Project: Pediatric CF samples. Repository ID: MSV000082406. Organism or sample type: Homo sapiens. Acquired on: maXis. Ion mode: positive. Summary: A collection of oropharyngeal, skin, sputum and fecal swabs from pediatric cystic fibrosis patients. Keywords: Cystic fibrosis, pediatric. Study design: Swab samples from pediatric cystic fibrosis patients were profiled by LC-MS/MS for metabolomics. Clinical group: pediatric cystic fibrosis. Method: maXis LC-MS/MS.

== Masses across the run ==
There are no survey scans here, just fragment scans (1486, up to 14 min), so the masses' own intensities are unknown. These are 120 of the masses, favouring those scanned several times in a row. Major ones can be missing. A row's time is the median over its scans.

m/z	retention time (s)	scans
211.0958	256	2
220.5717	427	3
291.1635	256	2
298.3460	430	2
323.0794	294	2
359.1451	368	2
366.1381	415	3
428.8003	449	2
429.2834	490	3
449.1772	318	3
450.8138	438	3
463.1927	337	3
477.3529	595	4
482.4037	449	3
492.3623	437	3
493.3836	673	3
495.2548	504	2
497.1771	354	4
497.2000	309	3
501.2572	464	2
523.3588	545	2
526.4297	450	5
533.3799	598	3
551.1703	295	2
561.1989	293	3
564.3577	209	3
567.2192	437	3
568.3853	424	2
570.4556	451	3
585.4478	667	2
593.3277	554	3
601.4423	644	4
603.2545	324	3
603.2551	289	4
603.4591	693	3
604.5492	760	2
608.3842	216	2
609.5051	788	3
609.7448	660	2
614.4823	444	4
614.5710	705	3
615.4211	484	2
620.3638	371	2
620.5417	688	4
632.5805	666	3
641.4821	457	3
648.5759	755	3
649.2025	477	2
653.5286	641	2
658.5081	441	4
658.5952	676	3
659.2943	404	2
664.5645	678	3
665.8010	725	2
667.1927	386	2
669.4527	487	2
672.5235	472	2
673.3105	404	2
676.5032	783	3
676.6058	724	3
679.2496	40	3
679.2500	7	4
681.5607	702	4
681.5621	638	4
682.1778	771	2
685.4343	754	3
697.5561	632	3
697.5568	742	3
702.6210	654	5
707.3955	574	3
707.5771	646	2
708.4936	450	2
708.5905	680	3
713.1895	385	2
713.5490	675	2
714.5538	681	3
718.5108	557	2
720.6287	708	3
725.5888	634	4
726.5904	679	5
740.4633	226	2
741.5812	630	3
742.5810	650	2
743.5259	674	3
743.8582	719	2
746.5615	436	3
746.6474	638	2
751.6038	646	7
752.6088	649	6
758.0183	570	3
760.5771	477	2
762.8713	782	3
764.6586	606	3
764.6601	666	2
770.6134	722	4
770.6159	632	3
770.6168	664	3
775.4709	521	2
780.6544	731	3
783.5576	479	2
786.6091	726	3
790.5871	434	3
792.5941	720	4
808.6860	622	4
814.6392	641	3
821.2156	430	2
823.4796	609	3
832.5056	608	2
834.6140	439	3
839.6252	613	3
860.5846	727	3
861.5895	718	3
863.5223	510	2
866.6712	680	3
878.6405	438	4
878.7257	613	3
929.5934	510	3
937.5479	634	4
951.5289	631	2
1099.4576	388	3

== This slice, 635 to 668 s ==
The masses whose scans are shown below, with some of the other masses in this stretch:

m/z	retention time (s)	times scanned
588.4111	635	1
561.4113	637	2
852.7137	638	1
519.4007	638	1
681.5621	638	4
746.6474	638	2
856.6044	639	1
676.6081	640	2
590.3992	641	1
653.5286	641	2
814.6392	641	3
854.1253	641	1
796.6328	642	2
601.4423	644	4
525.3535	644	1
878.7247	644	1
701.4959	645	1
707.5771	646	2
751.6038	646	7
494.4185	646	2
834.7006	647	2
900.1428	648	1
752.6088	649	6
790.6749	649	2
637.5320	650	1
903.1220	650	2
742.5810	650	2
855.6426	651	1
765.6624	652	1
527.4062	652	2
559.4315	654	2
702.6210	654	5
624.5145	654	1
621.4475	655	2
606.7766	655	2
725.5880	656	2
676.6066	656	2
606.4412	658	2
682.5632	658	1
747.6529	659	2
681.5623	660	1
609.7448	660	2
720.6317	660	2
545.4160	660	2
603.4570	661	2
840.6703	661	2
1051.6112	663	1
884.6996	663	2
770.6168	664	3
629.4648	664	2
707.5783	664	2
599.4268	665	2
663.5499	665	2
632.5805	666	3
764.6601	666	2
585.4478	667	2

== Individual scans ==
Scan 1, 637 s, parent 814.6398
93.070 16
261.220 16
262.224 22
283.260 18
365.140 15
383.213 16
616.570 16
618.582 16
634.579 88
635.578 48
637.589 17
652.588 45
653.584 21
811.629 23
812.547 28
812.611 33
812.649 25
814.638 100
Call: Tentative composition C46H88NO10+. This scan alone may not settle the call.

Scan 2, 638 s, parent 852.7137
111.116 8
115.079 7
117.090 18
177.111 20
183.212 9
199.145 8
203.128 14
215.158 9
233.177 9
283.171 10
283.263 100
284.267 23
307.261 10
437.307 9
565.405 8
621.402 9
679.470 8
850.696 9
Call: Low-mass fragments fit 111.116 C8H15+.

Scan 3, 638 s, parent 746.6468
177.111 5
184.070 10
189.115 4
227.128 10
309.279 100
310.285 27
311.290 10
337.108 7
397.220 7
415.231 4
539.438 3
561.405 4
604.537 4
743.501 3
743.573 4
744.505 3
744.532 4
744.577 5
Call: Tentative composition C43H88NO8+. Another ion of the same compound would help confirm this.
Peak assignments: 309.279: C20H37O2+; 227.128: C12H19O4+

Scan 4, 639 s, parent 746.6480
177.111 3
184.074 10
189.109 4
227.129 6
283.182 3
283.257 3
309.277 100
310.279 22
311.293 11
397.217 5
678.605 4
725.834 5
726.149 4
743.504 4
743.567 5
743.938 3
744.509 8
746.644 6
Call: Tentative composition C43H88NO8+. Another ion of the same compound would help confirm this.
Peak assignments: 746.644: C43H88NO8+ (precursor); 311.293: C20H39O2+; 309.277: C20H37O2+

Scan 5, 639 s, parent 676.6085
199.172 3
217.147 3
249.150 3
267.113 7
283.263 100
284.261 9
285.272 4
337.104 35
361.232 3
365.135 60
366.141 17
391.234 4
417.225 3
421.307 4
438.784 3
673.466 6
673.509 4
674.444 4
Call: [M+NH4]+ of C39H78O7; probably CCCCCCCCCCCCCCCC(=O)OCCOCCOCCOCCOCCOCCCCCCCCCCCCC or a near isomer.

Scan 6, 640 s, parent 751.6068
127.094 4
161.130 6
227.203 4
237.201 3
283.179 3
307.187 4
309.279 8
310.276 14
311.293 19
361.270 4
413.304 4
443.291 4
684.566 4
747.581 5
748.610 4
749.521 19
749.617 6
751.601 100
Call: Not annotated.

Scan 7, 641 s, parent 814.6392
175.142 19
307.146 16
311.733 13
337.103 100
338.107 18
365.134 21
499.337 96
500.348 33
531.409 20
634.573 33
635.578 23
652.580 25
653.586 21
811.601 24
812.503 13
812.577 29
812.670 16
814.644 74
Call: Tentative composition C46H88NO10+. This scan alone may not settle the call.

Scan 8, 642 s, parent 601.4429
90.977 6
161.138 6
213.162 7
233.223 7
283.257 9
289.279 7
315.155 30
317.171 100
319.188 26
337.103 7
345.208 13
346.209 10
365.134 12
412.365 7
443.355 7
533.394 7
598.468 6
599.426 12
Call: Tentative composition C37H61O6+. This scan alone may not settle the call. Much of the strong signal is not assigned to this ion.

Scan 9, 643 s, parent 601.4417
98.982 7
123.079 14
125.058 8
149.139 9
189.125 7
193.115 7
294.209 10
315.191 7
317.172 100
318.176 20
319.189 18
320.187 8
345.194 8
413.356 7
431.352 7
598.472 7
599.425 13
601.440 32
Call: Tentative composition C37H61O6+. This scan alone may not settle the call.

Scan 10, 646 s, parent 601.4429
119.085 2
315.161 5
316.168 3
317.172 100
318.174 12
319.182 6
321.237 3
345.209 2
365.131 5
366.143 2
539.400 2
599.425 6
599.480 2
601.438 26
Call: Tentative composition C37H61O6+. This scan alone may not settle the call.
Peak assignments: 601.438: C37H61O6+ (precursor); 317.172: C19H25O4+

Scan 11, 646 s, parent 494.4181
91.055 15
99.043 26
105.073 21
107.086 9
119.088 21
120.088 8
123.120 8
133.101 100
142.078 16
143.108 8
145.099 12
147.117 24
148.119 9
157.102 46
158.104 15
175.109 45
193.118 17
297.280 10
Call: Ion C30H56NO4+, likely [M+NH4]+ of C30H52O4; structure open. This scan alone may not settle the call.
Peak assignments: 157.102: C12H13+; 147.117: C11H15+; 142.078: C11H10+•; 133.101: C10H13+; 107.086: C8H11+; 99.043: C5H7O2+; 91.055: C7H7+

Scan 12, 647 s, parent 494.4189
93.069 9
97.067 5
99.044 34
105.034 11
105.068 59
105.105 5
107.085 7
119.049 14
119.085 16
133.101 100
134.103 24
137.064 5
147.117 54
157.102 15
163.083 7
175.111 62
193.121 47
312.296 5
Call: Ion C30H56NO4+, likely [M+NH4]+ of C30H52O4; structure open.
Peak assignments: 193.121: C12H17O2+; 175.111: C12H15O+; 157.102: C12H13+; 147.117: C11H15+; 133.101: C10H13+; 119.085: C9H11+; 119.049: C8H7O+; 107.085: C8H11+; 105.034: C7H5O+; 99.044: C5H7O2+; 93.069: C7H9+

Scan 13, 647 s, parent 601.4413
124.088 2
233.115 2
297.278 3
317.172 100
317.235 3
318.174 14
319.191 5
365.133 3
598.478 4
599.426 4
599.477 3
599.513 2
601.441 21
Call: Tentative composition C37H61O6+. This scan alone may not settle the call. Much of the strong signal is not assigned to this ion.

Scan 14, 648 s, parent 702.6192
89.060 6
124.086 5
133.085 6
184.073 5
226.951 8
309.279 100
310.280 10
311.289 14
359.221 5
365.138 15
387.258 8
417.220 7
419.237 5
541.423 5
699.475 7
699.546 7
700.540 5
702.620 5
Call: Low-mass fragments fit 89.060 C4H9O2+. Candidate ion formulas, none certain: C41H84NO7+ 0.08.

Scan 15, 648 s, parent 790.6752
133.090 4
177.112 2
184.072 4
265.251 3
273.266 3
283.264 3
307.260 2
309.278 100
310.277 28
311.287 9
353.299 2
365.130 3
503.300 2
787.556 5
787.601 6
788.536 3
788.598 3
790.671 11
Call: Tentative composition C45H92NO9+.
Peak assignments: 790.671: C45H92NO9+ (precursor); 309.278: C20H37O2+
Chance of each structure for C45H88O9 [M+NH4]+: 0.13 CCCCCCCCC=CCCCCCCCC(=O)OCCOCCOCCOCCOCCOCCOCCOCCCCCCCCCCCCC (in silico); 0.87 none of these

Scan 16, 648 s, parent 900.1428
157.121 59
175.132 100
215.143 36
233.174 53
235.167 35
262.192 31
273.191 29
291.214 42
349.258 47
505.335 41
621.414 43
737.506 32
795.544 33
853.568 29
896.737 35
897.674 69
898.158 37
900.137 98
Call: Unassigned.

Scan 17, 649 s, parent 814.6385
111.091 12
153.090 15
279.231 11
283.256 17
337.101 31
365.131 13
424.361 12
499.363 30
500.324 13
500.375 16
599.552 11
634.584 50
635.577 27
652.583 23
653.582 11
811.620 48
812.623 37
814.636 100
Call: Tentative composition C46H88NO10+.

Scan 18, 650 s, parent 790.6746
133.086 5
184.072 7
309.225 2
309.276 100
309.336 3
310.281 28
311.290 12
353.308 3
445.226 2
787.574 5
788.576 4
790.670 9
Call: Tentative composition C45H92NO9+. This scan alone may not settle the call.

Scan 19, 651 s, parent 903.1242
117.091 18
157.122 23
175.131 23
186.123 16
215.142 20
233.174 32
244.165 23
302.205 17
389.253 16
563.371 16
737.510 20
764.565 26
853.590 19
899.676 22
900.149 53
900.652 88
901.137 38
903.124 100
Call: Low-mass fragments fit 157.122 C9H17O2+, 117.091 C6H13O2+.

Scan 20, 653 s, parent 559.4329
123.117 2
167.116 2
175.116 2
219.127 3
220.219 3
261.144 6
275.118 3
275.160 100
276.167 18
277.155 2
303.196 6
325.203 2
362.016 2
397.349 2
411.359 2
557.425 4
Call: Tentative composition C33H60NaO5+.
Peak assignments: 303.196: C19H27O3+; 275.160: C15H24NaO3+; 261.144: C14H22NaO3+

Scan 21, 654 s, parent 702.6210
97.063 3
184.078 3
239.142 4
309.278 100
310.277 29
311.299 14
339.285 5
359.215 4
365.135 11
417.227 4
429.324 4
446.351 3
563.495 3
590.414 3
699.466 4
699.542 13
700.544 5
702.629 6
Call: Tentative composition C41H84NO7+. Another ion of the same compound would help confirm this.
Peak assignments: 702.629: C41H84NO7+ (precursor); 309.278: C20H37O2+

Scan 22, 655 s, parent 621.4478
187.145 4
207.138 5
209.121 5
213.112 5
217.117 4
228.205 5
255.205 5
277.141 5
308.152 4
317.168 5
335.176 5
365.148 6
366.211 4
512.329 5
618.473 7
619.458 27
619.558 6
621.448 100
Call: Tentative composition C38H62NaO5+. Another ion of the same compound would help confirm this.

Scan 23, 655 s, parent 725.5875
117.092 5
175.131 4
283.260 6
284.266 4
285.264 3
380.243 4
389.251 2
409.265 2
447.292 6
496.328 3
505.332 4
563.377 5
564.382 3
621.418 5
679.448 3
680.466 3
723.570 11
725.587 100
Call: Tentative composition C41H82NaO8+. Another ion of the same compound would help confirm this.

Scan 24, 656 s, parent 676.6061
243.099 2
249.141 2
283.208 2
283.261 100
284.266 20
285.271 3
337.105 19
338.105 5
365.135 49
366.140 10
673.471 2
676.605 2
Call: [M+NH4]+ of C39H78O7; probably CCCCCCCCCCCCCCCC(=O)OCCOCCOCCOCCOCCOCCCCCCCCCCCCC or a near isomer.
Peak assignments: 676.605: C39H82NO7+ (precursor); 283.261: C18H35O2+

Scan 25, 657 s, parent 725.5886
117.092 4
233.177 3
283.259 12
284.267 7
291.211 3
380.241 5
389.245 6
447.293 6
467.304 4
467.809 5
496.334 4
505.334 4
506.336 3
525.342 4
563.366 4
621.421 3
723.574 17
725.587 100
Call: Tentative composition C41H82NaO8+. Another ion of the same compound would help confirm this.

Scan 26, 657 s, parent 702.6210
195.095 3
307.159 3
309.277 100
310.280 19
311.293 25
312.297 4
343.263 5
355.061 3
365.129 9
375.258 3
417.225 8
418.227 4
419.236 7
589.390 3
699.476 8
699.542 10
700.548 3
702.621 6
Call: Tentative composition C41H84NO7+.
Peak assignments: 702.621: C41H84NO7+ (precursor); 343.263: C23H35O2+; 311.293: C20H39O2+; 309.277: C20H37O2+

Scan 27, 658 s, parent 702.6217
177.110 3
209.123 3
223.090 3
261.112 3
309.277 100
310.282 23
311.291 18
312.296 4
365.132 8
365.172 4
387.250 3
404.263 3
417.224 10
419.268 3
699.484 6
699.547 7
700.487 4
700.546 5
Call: Tentative composition C41H84NO7+.
Peak assignments: 309.277: C20H37O2+

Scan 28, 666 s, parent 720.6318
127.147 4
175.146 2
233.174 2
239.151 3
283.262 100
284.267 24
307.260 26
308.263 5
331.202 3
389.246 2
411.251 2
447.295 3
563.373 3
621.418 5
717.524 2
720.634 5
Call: [M+NH4]+ of C41H82O8; a weak lead is CCCCCCCCCCCCCCCC(=O)OCCOCCOCCOCCOCCOCCOCCCCCCCCCCCCC or something close to it.
Peak assignments: 720.634: C41H86NO8+ (precursor); 283.262: C18H35O2+; 127.147: C9H19+

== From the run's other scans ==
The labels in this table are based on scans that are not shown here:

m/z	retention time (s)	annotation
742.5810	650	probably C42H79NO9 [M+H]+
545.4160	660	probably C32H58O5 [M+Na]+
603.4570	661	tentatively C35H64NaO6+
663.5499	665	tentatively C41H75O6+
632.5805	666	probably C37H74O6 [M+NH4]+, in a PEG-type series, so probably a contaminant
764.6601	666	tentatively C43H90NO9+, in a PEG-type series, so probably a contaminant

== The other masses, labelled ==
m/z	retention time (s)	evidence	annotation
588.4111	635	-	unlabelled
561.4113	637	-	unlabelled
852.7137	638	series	likely a PEG-type polymer or detergent, one of a series 44.026 Da apart in neutral mass
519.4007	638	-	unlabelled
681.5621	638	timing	probably [M+Na]+ of the molecule that gives 676.6081 (C39H78O7), usually a lab contaminant
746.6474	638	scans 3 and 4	tentatively C43H88NO8+
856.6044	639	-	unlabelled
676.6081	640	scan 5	likely CCCCCCCCCCCCCCCC(=O)OCCOCCOCCOCCOCCOCCCCCCCCCCCCC or an isomer, C39H78O7 [M+NH4]+, usually a lab contaminant
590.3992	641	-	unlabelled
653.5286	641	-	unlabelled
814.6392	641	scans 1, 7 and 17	tentatively C46H88NO10+
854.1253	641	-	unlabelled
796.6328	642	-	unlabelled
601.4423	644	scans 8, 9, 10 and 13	tentatively C37H61O6+ (the spectrum may be mixed)
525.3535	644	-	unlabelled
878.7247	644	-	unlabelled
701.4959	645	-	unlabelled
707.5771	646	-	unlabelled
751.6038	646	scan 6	unlabelled
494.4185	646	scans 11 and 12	probably C30H52O4 [M+NH4]+
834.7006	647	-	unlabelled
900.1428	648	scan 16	unlabelled
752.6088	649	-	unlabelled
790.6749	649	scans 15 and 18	tentatively C45H92NO9+
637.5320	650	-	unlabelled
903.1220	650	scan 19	unlabelled
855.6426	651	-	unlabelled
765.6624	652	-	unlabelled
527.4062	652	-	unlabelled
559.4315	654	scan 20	tentatively C33H60NaO5+
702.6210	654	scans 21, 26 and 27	tentatively C41H84NO7+
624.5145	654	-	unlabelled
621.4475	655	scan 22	tentatively C38H62NaO5+
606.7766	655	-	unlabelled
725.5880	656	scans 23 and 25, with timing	probably [M+Na]+ of the molecule that gives 720.6317 (C41H82O8), usually a lab contaminant
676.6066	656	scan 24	likely CCCCCCCCCCCCCCCC(=O)OCCOCCOCCOCCOCCOCCCCCCCCCCCCC or an isomer, C39H78O7 [M+NH4]+, usually a lab contaminant
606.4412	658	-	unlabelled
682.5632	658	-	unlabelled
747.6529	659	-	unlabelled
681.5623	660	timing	probably [M+Na]+ of the molecule that gives 676.6066 (C39H78O7), usually a lab contaminant
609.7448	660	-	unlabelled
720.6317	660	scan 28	tentatively CCCCCCCCCCCCCCCC(=O)OCCOCCOCCOCCOCCOCCOCCCCCCCCCCCCC or an isomer, C41H82O8 [M+NH4]+, usually a lab contaminant
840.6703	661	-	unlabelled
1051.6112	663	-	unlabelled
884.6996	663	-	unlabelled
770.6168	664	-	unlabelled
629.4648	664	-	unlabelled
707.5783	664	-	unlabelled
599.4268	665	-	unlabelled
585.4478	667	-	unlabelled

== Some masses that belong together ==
- At 640 s, 2 masses probably come from one molecule, likely CCCCCCCCCCCCCCCC(=O)OCCOCCOCCOCCOCCOCCCCCCCCCCCCC or an isomer (C39H78O7), usually a lab contaminant: 676.6081 [M+NH4]+ and 681.5621 [M+Na]+.
- At 656 s, 2 masses probably come from one molecule, likely CCCCCCCCCCCCCCCC(=O)OCCOCCOCCOCCOCCOCCCCCCCCCCCCC or an isomer (C39H78O7), usually a lab contaminant: 676.6066 [M+NH4]+ and 681.5623 [M+Na]+.
- At 660 s, 2 masses probably come from one molecule, tentatively CCCCCCCCCCCCCCCC(=O)OCCOCCOCCOCCOCCOCCOCCCCCCCCCCCCC or an isomer (C41H82O8), usually a lab contaminant: 720.6317 [M+NH4]+ and 725.5880 [M+Na]+.